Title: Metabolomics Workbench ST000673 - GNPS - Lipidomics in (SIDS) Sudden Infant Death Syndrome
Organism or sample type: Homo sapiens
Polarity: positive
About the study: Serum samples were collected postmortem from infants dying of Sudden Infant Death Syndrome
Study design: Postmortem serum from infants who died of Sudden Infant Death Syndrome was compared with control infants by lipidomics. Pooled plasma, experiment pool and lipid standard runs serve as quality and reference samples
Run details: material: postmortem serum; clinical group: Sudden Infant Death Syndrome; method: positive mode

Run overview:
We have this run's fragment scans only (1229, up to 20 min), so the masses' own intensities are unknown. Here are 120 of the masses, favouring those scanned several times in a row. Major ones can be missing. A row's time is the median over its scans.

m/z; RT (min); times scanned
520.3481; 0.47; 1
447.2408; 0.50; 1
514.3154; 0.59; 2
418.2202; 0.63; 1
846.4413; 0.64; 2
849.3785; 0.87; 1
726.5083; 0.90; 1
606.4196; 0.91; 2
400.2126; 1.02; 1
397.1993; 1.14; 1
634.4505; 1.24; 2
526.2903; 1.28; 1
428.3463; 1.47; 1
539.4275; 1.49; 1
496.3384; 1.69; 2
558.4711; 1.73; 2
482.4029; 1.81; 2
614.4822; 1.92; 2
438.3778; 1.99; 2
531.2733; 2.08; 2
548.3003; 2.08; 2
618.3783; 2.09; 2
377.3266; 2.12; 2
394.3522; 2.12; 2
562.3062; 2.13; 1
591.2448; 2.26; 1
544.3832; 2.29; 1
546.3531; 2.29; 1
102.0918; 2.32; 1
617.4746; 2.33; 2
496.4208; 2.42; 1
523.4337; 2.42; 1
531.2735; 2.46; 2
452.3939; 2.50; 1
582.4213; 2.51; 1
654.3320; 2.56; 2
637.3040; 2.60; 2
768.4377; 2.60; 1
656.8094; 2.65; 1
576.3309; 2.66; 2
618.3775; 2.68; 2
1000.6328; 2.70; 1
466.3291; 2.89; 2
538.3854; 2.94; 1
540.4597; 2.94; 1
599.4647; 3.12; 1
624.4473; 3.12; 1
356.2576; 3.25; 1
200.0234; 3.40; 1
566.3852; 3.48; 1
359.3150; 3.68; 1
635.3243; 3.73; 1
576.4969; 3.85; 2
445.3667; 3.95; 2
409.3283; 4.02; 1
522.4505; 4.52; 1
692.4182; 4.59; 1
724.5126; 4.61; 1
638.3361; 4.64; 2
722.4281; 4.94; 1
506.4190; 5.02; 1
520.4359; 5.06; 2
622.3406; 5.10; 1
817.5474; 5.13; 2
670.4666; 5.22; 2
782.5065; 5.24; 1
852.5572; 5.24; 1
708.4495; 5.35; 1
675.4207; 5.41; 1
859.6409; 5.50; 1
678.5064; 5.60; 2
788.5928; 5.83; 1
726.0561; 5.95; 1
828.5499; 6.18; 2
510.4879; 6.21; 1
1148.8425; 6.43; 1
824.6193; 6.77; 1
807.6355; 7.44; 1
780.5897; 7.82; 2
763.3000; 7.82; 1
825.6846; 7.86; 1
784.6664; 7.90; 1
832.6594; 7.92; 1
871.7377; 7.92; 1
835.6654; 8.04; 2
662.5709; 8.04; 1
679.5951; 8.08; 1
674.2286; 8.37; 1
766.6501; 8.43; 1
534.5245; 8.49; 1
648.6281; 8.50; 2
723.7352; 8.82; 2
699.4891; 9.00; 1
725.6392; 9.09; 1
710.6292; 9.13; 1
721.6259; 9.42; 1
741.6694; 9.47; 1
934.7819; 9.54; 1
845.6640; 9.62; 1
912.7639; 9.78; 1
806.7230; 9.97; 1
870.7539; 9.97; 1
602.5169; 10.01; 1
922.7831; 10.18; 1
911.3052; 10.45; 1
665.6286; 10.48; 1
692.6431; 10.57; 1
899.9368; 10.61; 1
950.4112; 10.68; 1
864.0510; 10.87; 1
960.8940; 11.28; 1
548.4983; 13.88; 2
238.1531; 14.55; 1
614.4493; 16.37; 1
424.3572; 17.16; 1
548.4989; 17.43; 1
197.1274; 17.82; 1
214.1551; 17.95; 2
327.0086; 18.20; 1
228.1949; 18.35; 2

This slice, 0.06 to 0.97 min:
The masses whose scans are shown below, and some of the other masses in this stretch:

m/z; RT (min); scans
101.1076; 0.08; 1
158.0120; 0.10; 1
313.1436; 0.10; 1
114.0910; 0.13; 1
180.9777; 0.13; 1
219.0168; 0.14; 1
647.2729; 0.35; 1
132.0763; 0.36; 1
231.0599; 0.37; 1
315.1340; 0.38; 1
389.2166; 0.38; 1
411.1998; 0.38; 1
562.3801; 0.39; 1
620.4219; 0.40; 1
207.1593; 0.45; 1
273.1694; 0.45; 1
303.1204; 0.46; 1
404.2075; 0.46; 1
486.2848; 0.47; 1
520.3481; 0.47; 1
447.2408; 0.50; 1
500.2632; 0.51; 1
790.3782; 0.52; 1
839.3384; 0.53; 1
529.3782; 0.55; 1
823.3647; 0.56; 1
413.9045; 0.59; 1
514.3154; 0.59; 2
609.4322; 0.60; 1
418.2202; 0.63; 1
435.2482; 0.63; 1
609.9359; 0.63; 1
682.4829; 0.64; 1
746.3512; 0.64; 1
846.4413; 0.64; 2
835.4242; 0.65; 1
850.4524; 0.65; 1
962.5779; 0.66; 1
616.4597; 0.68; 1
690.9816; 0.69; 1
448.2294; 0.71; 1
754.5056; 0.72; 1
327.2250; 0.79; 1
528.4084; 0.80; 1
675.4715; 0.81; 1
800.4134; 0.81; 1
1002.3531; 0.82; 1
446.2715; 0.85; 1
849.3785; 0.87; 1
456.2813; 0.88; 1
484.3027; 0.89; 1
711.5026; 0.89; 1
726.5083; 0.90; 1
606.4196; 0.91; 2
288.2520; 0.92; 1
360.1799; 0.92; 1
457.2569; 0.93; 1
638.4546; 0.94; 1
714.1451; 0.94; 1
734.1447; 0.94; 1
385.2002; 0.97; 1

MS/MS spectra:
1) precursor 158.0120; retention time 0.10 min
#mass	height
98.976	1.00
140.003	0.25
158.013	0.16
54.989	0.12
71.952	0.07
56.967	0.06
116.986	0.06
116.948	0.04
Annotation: Likely inorganic or metal-containing ion. Estimated probability 0.80.

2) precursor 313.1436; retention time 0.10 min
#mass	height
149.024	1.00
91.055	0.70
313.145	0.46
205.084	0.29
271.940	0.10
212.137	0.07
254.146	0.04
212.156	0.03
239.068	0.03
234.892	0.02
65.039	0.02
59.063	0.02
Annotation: Tentatively Benzyl butyl phthalate, CCCCOC(=O)c1ccccc1C(=O)OCc1ccccc1 or a related isomer (C19H20O4, [M+H]+). The call may need more than this one scan. Estimated probability 0.50.
Peaks: 313.145 = C19H21O4+ (precursor); 149.024 = C8H5O3+; 91.055 = C7H7+

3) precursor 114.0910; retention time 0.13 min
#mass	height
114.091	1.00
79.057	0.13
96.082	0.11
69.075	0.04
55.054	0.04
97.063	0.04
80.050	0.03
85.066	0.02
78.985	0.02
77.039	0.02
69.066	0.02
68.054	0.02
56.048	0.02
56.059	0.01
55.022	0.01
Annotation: Best ion formula, uncertain: C6H12NO+. The call may need more than this one scan.

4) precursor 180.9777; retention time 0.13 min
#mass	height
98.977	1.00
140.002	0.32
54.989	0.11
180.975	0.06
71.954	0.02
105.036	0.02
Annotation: Likely inorganic or metal-containing ion. Estimated probability 0.80.

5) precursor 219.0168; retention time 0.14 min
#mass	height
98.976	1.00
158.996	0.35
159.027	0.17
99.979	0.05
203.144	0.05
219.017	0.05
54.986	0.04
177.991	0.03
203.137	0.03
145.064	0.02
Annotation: Probably not a sample metabolite as such: calcium adduct ion, CaC4H9N3O5+. Estimated probability 0.62.

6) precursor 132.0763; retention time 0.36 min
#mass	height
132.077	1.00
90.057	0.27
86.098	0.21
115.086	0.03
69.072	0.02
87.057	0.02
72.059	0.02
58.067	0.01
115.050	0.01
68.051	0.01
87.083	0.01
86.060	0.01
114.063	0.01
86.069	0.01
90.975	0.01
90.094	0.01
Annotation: Best ion formula, uncertain: C4H10N3O2+. A better scan would help confirm this.

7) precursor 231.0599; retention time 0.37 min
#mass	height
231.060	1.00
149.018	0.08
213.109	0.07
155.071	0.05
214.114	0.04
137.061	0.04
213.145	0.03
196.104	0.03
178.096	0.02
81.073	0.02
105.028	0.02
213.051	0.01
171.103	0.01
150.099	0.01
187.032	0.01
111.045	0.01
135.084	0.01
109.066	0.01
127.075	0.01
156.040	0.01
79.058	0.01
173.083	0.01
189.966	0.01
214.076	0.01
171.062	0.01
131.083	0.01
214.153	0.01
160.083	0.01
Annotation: Losses from the precursor: H2O to 213.051. Formula: undetermined. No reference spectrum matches.

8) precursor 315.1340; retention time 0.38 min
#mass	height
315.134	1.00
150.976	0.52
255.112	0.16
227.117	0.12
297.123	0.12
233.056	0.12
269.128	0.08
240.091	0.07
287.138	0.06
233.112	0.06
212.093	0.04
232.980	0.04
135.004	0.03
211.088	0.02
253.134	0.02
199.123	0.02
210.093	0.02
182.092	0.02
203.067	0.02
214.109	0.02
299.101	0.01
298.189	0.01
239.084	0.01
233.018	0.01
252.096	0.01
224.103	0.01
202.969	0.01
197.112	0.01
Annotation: Best ion formula, uncertain: C17H19N2O4+. Estimated probability 0.59.
Peaks: 315.134 = C17H19N2O4+ (precursor); 297.123 = C17H17N2O3+ (H2O lost); 287.138 = C16H19N2O3+ (CO lost); 269.128 = C16H17N2O2+ (CH2O2 lost); 255.112 = C15H15N2O2+ (C2H4O2 lost); 240.091 = C14H12N2O2+•; 233.056 = C11H9N2O4+ (C6H10 lost); 227.117 = C14H15N2O+ (C3H4O3 lost); 212.093 = C10H14NO4+; 211.088 = C13H11N2O+
Structure candidates for C17H18N2O4 [M+H]+, most likely first: 0.27 C=CC1=C(C)C(=O)NC1=Cc1[nH]c(C=O)c(CCC(=O)O)c1C; 0.12 C=CC1=C(C)C(=Cc2[nH]c(C=O)c(CCC(=O)O)c2C)NC1=O; 0.05 CCC1=C(C)C(=O)n2c1cc1c(C)c(CC(=O)O)c(C)n1c2=O; 0.56 other

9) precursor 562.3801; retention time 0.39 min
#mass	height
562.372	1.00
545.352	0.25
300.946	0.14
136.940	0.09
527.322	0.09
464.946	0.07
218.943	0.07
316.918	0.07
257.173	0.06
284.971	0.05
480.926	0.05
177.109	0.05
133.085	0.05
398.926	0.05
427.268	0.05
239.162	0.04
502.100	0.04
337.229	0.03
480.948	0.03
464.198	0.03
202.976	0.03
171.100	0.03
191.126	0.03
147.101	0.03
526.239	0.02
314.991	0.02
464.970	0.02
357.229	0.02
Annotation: Losses from the precursor: NH3 to 545.352. Formula: undetermined. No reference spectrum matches.

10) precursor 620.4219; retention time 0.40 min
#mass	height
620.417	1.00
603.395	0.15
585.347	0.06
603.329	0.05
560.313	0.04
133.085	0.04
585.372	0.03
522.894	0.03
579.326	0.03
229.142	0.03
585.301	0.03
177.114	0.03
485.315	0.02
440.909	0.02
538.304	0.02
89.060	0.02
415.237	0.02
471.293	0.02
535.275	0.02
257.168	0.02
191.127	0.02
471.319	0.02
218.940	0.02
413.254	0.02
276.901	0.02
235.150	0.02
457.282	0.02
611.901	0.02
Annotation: Losses from the precursor: NH3 to 603.395. By mass alone: 89.060 C4H9O2+. Formula: undetermined. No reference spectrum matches.

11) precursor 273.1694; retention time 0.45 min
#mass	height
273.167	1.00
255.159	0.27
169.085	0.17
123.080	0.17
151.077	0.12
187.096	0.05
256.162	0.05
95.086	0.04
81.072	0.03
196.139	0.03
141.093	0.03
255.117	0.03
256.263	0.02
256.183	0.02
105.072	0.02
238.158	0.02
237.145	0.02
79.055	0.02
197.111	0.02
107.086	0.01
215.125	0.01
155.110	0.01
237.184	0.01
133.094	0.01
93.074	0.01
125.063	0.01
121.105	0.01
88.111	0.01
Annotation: Losses from the precursor: H2O to 255.159. Ranked ion formulas (unconfirmed): C14H25O5+ 0.94. If right, neutral C14H24O5, [M+H]+. Assuming C14H25O5+: peaks explained: 255.159 C14H23O4+, 187.096 C9H15O4+, 169.085 C9H13O3+, 123.080 C8H11O+, 107.086 C8H11+, 95.086 C7H11+, 79.055 C6H7+. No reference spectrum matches.

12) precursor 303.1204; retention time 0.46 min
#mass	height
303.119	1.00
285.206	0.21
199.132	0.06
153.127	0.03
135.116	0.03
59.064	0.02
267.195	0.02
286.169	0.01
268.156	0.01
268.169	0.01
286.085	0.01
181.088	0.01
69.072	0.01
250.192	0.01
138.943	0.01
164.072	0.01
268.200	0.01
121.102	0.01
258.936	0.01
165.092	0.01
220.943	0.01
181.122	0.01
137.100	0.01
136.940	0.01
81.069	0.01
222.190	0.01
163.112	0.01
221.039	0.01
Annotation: Composition C15H20NaO5+; not identified further. This ion alone may not settle the call.

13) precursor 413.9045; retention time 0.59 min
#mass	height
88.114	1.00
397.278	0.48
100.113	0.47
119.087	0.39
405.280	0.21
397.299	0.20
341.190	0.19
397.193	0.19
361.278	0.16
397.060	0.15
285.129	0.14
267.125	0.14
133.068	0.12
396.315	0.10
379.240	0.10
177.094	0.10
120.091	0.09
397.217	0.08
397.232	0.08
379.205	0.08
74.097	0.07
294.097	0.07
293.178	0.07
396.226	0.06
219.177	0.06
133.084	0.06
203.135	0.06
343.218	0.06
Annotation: By mass alone: 100.113 C6H14N+, 74.097 C4H12N+. Formula: undetermined. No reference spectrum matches.

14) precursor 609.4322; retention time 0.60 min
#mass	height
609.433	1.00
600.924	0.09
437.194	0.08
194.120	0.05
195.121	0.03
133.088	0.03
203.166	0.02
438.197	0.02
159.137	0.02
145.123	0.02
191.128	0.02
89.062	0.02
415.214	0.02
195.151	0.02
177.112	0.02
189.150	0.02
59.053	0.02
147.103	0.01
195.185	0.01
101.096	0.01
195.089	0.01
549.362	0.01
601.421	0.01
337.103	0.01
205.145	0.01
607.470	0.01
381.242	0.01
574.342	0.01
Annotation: By mass alone: 145.123 C8H17O2+. Formula: undetermined. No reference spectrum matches.

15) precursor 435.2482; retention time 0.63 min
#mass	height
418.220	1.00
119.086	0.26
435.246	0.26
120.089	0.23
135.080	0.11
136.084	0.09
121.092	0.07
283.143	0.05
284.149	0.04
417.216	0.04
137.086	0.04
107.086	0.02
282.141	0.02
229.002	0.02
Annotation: Ranked ion formulas (unconfirmed): C23H35N2O6+ 0.70. Assuming C23H35N2O6+: fragment formulas: 418.220 C23H32NO6+, 284.149 C14H22NO5+, 135.080 C9H11O+, 119.086 C9H11+. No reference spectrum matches.

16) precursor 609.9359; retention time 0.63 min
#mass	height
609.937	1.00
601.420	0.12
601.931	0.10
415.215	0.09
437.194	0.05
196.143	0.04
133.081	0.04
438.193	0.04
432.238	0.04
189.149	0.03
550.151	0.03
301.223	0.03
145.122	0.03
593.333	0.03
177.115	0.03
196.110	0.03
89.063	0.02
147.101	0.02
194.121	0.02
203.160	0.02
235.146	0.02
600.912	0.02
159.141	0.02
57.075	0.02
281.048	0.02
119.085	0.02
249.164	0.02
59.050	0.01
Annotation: By mass alone: 119.085 C9H11+, 59.050 C3H7O+. Formula: undetermined. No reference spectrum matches.

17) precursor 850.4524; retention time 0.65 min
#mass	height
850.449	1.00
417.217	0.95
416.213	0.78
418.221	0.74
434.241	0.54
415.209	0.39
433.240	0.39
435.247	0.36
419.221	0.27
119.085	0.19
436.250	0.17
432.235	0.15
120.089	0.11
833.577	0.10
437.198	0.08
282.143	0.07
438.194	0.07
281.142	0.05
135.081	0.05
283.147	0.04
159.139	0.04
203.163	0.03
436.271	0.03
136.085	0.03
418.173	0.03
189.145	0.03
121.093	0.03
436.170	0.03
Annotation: By mass alone: 135.081 C9H11O+, 119.085 C9H11+. Formula: undetermined. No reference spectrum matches.

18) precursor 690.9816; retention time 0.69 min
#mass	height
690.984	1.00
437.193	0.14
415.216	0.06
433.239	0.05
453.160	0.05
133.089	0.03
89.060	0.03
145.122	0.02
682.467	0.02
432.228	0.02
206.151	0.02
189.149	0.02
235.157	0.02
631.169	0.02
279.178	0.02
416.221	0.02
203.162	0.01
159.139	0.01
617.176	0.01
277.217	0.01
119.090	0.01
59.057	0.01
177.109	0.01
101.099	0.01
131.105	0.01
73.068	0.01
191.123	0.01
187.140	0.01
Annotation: By mass alone: 159.139 C9H19O2+, 89.060 C4H9O2+. Commonly read as 89.060 (polyethylene glycol unit), though other structures fit. Formula: undetermined. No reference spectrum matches.

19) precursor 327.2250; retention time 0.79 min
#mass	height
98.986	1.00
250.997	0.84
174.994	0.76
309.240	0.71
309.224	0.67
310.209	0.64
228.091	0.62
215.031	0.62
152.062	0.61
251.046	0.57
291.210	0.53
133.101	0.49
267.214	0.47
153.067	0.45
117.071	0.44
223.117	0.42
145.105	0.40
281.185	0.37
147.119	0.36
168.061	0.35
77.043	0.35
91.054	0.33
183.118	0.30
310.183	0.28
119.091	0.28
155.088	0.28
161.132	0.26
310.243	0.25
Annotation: Losses from the precursor: C2H6O to 281.185. By mass alone: 117.071 C9H9+, 91.054 C7H7+. Commonly read as 91.054 (benzyl or tropylium), though other structures fit. Formula: undetermined. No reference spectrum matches.

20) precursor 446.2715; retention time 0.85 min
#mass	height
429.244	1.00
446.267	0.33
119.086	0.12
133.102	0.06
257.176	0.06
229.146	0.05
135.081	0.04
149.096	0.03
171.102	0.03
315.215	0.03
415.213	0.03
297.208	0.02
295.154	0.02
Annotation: Losses from the precursor: NH3 to 429.244. Ranked ion formulas (unconfirmed): C26H40NO3S+ 0.60. Assuming C26H40NO3S+: fragment formulas: 429.244 C26H37O3S+, 135.081 C9H11O+, 133.102 C10H13+, 119.086 C9H11+. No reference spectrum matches.

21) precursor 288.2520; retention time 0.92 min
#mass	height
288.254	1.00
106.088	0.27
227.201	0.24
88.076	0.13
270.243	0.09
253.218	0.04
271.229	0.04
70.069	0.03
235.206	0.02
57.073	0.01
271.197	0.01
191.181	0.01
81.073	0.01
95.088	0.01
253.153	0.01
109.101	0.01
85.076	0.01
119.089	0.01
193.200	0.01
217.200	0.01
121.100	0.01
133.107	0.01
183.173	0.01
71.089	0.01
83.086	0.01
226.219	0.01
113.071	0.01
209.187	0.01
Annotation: Losses from the precursor: H2O to 270.243. By mass alone: 88.076 C4H10NO+. Formula: undetermined. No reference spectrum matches.

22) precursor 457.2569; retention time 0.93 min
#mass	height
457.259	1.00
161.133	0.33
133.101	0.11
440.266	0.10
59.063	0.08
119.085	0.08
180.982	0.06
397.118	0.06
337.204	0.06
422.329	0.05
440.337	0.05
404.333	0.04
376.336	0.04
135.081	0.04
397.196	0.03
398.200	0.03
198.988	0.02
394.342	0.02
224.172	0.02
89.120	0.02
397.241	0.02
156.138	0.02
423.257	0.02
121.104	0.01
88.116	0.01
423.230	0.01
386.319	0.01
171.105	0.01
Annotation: By mass alone: 161.133 C12H17+, 135.081 C9H11O+, 133.101 C10H13+. Formula: undetermined. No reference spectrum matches.

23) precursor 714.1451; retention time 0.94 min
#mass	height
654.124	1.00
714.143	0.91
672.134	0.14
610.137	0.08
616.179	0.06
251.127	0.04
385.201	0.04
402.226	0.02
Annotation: Losses from the precursor: C2H2O to 672.134, C2H4O2 to 654.124. Formula: undetermined. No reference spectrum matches.

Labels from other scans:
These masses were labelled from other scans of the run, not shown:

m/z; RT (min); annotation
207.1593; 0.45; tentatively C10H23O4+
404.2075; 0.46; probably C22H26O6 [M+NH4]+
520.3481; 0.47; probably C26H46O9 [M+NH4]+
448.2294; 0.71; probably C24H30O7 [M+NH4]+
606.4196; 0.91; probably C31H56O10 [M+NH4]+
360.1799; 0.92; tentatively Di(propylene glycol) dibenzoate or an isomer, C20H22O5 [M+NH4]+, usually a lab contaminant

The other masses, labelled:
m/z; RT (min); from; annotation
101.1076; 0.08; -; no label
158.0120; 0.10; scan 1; probably an inorganic or metal-containing ion
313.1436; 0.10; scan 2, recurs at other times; tentatively Benzyl butyl phthalate or an isomer, C19H20O4 [M+H]+, usually a lab contaminant (perhaps background, or a peak's tail)
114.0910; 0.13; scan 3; tentatively C6H12NO+
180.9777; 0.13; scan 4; probably an inorganic or metal-containing ion
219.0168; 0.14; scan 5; probably a calcium adduct ion
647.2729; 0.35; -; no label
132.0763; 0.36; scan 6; tentatively C4H10N3O2+
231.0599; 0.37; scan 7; no label
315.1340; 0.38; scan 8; tentatively C17H19N2O4+
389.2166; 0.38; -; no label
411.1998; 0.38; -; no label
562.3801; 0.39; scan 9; no label
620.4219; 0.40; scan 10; no label
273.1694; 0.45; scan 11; no label
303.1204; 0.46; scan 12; probably C15H20NaO5+
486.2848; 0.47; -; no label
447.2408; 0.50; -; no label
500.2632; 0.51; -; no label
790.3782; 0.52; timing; probably [2M+NH4]+ of the molecule that gives 404.2075 (C22H26O6)
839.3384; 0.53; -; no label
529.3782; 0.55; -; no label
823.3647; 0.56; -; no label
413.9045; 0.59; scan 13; no label
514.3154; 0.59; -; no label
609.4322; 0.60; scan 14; no label
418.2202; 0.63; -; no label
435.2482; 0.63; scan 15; no label
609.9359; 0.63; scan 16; no label
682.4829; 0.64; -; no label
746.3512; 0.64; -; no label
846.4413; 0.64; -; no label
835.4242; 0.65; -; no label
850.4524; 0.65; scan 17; no label
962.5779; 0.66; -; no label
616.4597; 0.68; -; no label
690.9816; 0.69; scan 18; no label
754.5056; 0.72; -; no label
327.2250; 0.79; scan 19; no label
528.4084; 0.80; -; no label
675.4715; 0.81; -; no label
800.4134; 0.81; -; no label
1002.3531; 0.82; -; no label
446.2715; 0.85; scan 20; no label
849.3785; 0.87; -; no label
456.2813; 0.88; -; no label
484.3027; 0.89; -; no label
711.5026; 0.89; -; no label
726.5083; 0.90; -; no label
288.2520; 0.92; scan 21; no label
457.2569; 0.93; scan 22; no label
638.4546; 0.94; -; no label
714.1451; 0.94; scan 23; no label
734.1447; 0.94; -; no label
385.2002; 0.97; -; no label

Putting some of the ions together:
- At 0.46 min, 2 masses probably come from one molecule, C22H26O6: 404.2075 [M+NH4]+ and 790.3782 [2M+NH4]+.